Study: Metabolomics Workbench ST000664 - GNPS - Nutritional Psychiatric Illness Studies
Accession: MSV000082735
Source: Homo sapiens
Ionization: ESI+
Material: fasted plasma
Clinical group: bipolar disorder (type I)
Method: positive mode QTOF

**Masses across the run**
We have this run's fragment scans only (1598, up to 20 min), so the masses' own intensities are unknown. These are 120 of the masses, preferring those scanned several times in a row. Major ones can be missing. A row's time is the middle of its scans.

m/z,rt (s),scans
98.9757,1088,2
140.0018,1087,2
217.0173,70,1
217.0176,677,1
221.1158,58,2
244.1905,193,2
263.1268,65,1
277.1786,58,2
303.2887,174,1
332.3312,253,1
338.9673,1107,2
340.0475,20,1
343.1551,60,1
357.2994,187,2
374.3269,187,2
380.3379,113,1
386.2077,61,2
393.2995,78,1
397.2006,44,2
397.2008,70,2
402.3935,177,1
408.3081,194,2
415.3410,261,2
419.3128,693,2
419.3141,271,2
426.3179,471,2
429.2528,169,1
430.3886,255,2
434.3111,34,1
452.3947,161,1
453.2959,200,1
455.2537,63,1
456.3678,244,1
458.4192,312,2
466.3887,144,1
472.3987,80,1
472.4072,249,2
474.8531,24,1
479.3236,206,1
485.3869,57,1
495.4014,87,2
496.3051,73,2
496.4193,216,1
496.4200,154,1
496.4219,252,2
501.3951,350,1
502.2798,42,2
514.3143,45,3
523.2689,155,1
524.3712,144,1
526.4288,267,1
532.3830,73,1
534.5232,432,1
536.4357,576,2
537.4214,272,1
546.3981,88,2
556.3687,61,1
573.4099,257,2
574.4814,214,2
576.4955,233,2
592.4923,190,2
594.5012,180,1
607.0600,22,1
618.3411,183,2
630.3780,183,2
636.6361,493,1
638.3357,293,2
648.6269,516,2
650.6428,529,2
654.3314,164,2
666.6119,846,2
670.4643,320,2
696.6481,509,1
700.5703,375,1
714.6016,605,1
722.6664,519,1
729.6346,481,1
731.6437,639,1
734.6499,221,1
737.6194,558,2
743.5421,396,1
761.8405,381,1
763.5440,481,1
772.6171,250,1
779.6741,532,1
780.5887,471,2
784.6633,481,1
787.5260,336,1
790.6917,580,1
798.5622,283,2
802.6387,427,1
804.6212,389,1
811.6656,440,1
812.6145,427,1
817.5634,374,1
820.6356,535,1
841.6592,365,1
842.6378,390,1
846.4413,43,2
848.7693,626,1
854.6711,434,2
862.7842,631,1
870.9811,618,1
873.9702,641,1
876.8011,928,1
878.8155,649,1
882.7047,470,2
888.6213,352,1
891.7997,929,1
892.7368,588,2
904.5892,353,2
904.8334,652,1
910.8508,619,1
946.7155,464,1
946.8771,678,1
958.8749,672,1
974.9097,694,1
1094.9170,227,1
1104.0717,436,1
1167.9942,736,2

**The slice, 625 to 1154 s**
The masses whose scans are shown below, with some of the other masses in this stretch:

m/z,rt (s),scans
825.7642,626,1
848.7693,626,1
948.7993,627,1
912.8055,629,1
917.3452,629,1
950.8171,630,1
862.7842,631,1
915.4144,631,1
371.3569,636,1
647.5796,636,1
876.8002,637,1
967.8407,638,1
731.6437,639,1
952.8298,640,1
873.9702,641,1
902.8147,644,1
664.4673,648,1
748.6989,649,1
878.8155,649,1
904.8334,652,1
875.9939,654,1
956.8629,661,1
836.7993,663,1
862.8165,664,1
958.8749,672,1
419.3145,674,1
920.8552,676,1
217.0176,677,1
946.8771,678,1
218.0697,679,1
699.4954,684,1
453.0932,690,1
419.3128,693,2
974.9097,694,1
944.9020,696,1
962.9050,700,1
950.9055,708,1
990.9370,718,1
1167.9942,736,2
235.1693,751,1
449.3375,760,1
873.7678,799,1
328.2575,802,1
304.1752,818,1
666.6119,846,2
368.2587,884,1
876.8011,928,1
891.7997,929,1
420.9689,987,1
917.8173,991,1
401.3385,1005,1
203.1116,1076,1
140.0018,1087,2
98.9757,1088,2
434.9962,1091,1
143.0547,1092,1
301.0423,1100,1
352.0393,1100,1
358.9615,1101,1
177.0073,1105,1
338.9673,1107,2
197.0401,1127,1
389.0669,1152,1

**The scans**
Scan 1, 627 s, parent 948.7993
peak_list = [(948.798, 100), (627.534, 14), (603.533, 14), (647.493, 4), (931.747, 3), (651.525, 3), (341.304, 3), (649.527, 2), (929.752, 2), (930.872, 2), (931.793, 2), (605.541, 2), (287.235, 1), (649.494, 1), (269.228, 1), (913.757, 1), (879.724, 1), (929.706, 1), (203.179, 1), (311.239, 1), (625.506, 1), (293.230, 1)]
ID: The ion is C61H106NO6+. Class: Glycerolipids.
Assigned peaks:
  m/z 203.179 C15H23+
  m/z 269.228 C20H29+
  m/z 311.239 C22H31O+
  m/z 341.304 C21H41O3+
  m/z 603.533 C39H71O4+
  m/z 605.541 C38H71NO4+•
  m/z 627.534 C41H71O4+
  m/z 647.493 C42H65NO4+•
  m/z 649.527 C39H71NO6+•
  m/z 651.525 C42H69NO4+•
  m/z 948.798 precursor

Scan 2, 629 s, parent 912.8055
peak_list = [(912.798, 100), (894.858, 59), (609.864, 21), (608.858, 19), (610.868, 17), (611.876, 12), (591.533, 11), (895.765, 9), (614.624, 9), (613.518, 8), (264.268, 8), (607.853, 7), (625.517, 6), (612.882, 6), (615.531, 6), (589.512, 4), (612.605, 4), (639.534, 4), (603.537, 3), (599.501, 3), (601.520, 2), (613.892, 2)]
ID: Best ion formula, uncertain: C58H106NO6+. This scan alone may not settle the call.

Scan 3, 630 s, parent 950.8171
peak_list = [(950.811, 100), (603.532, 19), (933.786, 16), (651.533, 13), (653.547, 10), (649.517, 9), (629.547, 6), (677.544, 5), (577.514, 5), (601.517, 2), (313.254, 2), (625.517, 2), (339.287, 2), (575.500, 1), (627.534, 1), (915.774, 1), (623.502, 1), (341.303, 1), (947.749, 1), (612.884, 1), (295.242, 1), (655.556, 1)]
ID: The ion is best explained as C61H108NO6+.
Assigned peaks:
  m/z 313.254 C22H33O+
  m/z 601.517 C39H69O4+
  m/z 623.502 C41H67O4+
  m/z 625.517 C41H69O4+
  m/z 627.534 C41H71O4+
  m/z 649.517 C43H69O4+
  m/z 651.533 C43H71O4+
  m/z 677.544 C44H71NO4+•
  m/z 933.786 C61H105O6+
  m/z 950.811 precursor

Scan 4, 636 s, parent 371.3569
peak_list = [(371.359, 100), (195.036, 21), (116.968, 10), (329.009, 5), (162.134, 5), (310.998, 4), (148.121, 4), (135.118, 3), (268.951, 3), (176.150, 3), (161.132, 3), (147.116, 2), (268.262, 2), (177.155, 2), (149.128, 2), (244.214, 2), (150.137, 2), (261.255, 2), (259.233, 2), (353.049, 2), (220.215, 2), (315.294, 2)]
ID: By mass alone: 149.128 C6H17N2O2+, 135.118 C10H15+.

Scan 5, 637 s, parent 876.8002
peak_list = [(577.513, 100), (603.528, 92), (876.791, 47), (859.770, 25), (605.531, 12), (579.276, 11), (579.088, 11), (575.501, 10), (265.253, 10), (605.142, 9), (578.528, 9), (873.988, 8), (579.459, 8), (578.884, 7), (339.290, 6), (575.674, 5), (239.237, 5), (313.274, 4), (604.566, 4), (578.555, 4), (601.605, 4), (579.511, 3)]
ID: Best ion formula, uncertain: C55H106NO6+. The call may need more than this one scan.

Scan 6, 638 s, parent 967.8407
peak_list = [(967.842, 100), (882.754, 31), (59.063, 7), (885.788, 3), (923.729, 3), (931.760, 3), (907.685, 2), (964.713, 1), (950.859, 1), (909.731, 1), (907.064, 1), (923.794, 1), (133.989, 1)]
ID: Best ion formula, uncertain: C61H111N2O6+. Another ion of the same compound would help confirm this.
Assigned peaks:
  m/z 882.754 C56H100NO6+
  m/z 967.842 precursor

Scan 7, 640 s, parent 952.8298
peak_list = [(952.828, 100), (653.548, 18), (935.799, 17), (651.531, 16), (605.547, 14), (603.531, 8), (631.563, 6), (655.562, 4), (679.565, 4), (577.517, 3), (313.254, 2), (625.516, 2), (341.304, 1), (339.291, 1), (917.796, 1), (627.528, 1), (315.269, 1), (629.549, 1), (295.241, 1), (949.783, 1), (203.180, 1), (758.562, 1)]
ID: The ion is C61H110NO6+.

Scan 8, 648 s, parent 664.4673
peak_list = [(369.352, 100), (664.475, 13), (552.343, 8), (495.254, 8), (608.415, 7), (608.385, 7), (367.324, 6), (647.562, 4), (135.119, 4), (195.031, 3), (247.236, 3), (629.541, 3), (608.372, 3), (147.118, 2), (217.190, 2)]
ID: Tentatively CC(C)CCCC(C)C1CCC2C3CC=C4CC(OC(=O)CCCCCCCCCCCBr)CCC4(C)C3CCC12C or a related isomer (C39H67BrO2, [M+NH4]+).
Assigned peaks:
  m/z 369.352 C27H45+
  m/z 552.343 C31H55BrNO2+
  m/z 664.475 precursor

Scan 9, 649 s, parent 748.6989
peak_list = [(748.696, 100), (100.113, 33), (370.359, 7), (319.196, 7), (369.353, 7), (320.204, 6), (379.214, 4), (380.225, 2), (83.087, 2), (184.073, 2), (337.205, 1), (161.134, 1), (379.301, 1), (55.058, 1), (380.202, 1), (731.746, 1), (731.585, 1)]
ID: Best ion formula, uncertain: C51H90NO2+.
Assigned peaks:
  m/z 369.353 C27H45+
  m/z 370.359 C27H46+•
  m/z 748.696 precursor

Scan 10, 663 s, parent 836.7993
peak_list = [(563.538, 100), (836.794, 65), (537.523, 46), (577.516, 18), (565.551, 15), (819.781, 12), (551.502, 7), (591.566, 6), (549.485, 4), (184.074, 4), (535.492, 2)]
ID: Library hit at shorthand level: TG O-50:1 | C53H102O5 | [M+NH4]+. Sum composition; the individual chains are not resolved. Belongs to ether triacylglycerol.
Assigned peaks:
  m/z 537.523 C35H69O3+
  m/z 551.502 C35H67O4+
  m/z 563.538 C37H71O3+
  m/z 819.781 C53H103O5+

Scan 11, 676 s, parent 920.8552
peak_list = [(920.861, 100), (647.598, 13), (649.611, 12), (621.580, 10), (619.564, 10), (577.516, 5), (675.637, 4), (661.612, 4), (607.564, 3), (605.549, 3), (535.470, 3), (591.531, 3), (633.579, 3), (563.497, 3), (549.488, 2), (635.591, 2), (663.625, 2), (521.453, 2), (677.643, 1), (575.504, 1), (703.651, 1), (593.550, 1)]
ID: Likely formula C58H110O6 ([M+NH4]+, ion C58H114NO6+). Class: Glycerolipids.
Assigned peaks:
  m/z 535.470 C34H63O4+
  m/z 549.488 C35H65O4+
  m/z 593.550 C38H73O4+
  m/z 605.549 C39H73O4+
  m/z 607.564 C39H75O4+
  m/z 619.564 C40H75O4+
  m/z 621.580 C40H77O4+
  m/z 633.579 C41H77O4+
  m/z 647.598 C42H79O4+
  m/z 649.611 C42H81O4+
  m/z 661.612 C43H81O4+
  m/z 920.861 precursor

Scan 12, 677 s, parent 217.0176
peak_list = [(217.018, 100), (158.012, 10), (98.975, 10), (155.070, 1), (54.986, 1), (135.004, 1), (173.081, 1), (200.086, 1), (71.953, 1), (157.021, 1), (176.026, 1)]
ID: Probably not a sample metabolite as such: iron adduct ion, FeC10H11NO+.

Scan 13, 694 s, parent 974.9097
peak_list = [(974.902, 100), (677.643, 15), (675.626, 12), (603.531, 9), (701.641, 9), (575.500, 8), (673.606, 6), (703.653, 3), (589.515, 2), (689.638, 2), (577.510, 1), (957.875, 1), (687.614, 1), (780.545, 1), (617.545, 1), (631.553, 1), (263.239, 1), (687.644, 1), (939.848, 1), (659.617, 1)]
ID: Precursor ion composition C62H120NO6+; no structure assigned.
Assigned peaks:
  m/z 263.239 C18H31O+
  m/z 673.606 C43H79NO4+•
  m/z 675.626 C44H83O4+
  m/z 677.643 C44H85O4+
  m/z 689.638 C44H83NO4+•
  m/z 701.641 C46H85O4+
  m/z 703.653 C45H85NO4+•
  m/z 974.902 precursor

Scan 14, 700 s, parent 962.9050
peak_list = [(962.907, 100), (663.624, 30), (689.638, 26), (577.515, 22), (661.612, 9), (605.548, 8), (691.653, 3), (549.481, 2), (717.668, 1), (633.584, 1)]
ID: The ion is C61H120NO6+.

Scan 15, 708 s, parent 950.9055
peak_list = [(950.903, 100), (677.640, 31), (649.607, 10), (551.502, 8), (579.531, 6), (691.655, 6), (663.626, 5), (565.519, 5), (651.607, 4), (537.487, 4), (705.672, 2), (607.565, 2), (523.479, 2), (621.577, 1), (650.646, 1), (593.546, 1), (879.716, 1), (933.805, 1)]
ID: Precursor ion composition C60H120NO6+; no structure assigned.
Assigned peaks:
  m/z 537.487 C34H65O4+
  m/z 551.502 C35H67O4+
  m/z 565.519 C36H69O4+
  m/z 607.565 C39H75O4+
  m/z 663.626 C43H83O4+
  m/z 705.672 C46H89O4+
  m/z 950.903 precursor

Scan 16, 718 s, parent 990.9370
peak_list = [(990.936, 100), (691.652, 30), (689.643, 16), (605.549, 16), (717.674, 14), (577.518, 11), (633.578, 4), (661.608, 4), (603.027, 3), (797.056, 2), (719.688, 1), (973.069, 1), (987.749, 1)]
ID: Formula only (level 4): ion C63H124NO6+; adduct uncertain.
Assigned peaks:
  m/z 577.518 C37H69O4+
  m/z 605.549 C39H73O4+
  m/z 689.643 C45H85O4+
  m/z 717.674 C47H89O4+
  m/z 990.936 precursor

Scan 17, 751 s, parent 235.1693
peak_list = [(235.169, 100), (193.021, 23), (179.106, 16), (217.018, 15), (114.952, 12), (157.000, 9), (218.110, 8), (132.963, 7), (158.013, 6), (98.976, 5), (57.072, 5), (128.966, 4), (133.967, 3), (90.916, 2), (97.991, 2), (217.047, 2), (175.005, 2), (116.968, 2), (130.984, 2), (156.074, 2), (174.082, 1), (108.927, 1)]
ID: Likely formula C15H22O2 ([M+H]+, ion C15H23O2+).

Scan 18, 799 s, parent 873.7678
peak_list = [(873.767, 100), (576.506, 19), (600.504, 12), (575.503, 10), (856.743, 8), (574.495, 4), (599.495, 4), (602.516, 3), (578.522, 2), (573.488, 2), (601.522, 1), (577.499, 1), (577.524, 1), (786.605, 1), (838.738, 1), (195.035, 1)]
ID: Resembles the [M+NH4]+ spectrum of TG 50:4 (m/z 844.7389); the precursor differs by +CH3N. That gives C54H97NO6 ([M+NH4]+). The link is tentative.
Assigned peaks:
  m/z 599.495 C38H65NO4+•
  m/z 600.504 C38H66NO4+
  m/z 602.516 C38H68NO4+
  m/z 856.743 C54H98NO6+
  m/z 873.767 precursor

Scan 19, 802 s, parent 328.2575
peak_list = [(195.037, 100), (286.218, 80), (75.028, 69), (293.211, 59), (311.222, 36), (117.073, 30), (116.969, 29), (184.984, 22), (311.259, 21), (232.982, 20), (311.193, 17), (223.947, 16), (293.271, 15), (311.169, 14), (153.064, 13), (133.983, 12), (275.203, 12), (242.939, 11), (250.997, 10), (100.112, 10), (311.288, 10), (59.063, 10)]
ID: By mass alone: 100.112 C6H14N+.

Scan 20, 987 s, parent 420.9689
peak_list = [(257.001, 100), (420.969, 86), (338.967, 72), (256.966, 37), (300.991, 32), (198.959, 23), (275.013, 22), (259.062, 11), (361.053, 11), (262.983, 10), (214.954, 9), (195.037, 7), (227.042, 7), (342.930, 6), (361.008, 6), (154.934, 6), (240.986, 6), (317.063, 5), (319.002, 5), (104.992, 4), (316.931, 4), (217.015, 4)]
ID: Reads as inorganic or metal-containing ion.

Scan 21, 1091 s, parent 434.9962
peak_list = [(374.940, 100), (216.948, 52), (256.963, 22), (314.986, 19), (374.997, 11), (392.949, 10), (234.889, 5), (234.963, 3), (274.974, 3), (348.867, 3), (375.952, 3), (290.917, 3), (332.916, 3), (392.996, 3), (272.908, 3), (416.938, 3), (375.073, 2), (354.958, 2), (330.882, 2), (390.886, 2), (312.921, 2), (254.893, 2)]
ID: Reads as inorganic or metal-containing ion.

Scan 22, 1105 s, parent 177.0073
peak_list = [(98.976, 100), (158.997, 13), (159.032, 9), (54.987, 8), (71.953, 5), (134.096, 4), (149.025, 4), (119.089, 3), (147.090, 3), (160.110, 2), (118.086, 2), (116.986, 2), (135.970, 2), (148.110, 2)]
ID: Reads as metal adduct ion.

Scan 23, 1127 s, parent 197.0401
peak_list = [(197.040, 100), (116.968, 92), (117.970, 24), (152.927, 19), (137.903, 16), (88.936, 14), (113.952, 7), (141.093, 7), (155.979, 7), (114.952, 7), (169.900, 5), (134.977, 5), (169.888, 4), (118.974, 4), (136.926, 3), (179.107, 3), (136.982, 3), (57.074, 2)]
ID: Reads as inorganic or metal-containing ion.

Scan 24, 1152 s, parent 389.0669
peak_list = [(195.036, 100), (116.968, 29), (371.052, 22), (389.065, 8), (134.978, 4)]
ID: Possibly a dimer of the ion at 195.036. Formula candidates: C13H18N4O6PS+ 0.33.

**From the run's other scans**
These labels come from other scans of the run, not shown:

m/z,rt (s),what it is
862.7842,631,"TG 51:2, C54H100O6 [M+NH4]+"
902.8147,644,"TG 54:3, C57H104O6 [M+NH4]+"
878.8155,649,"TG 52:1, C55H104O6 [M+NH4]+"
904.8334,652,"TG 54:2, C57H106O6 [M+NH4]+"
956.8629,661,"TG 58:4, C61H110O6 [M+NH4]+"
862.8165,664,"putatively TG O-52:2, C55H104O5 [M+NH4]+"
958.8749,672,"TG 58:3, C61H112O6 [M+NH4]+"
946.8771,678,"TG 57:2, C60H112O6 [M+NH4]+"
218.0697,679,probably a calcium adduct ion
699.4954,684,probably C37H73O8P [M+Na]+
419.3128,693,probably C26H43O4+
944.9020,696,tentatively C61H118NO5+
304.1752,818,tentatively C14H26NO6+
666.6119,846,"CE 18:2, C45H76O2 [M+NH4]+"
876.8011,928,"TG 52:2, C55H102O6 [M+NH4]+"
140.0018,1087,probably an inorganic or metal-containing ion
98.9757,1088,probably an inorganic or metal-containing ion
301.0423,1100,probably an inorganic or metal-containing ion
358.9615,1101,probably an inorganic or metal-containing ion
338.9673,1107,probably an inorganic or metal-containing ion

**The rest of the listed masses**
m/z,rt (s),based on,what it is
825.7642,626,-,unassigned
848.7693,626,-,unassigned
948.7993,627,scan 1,C61H106NO6+
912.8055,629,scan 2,tentatively C58H106NO6+
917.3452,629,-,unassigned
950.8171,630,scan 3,C61H108NO6+
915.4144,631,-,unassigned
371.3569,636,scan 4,unassigned
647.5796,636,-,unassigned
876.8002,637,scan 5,tentatively C55H106NO6+
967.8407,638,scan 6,tentatively C61H111N2O6+
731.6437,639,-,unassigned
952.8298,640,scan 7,probably C61H110NO6+
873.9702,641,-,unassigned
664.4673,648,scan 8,"tentatively CC(C)CCCC(C)C1CCC2C3CC=C4CC(OC(=O)CCCCCCCCCCCBr)CCC4(C)C3CCC12C or an isomer, C39H67BrO2 [M+NH4]+"
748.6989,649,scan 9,tentatively C51H90NO2+
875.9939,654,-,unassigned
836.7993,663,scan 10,"putatively TG O-50:1, C53H102O5 [M+NH4]+"
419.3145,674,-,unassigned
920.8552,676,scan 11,probably C58H110O6 [M+NH4]+
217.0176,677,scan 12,probably an iron adduct ion
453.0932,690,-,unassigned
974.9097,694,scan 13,C62H120NO6+
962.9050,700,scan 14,probably C61H120NO6+
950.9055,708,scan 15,C60H120NO6+
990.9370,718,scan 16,C63H124NO6+
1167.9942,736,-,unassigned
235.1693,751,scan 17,probably C15H22O2 [M+H]+
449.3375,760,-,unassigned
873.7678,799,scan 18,probably C54H97NO6 [M+NH4]+
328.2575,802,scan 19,unassigned
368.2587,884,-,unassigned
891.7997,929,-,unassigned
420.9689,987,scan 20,probably an inorganic or metal-containing ion
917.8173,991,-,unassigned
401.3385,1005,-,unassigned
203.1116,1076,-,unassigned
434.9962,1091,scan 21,probably an inorganic or metal-containing ion
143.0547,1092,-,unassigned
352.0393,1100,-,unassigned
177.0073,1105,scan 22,probably a metal adduct ion
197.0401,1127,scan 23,probably an inorganic or metal-containing ion
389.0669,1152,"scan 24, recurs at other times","unassigned (perhaps background, or a peak's tail)"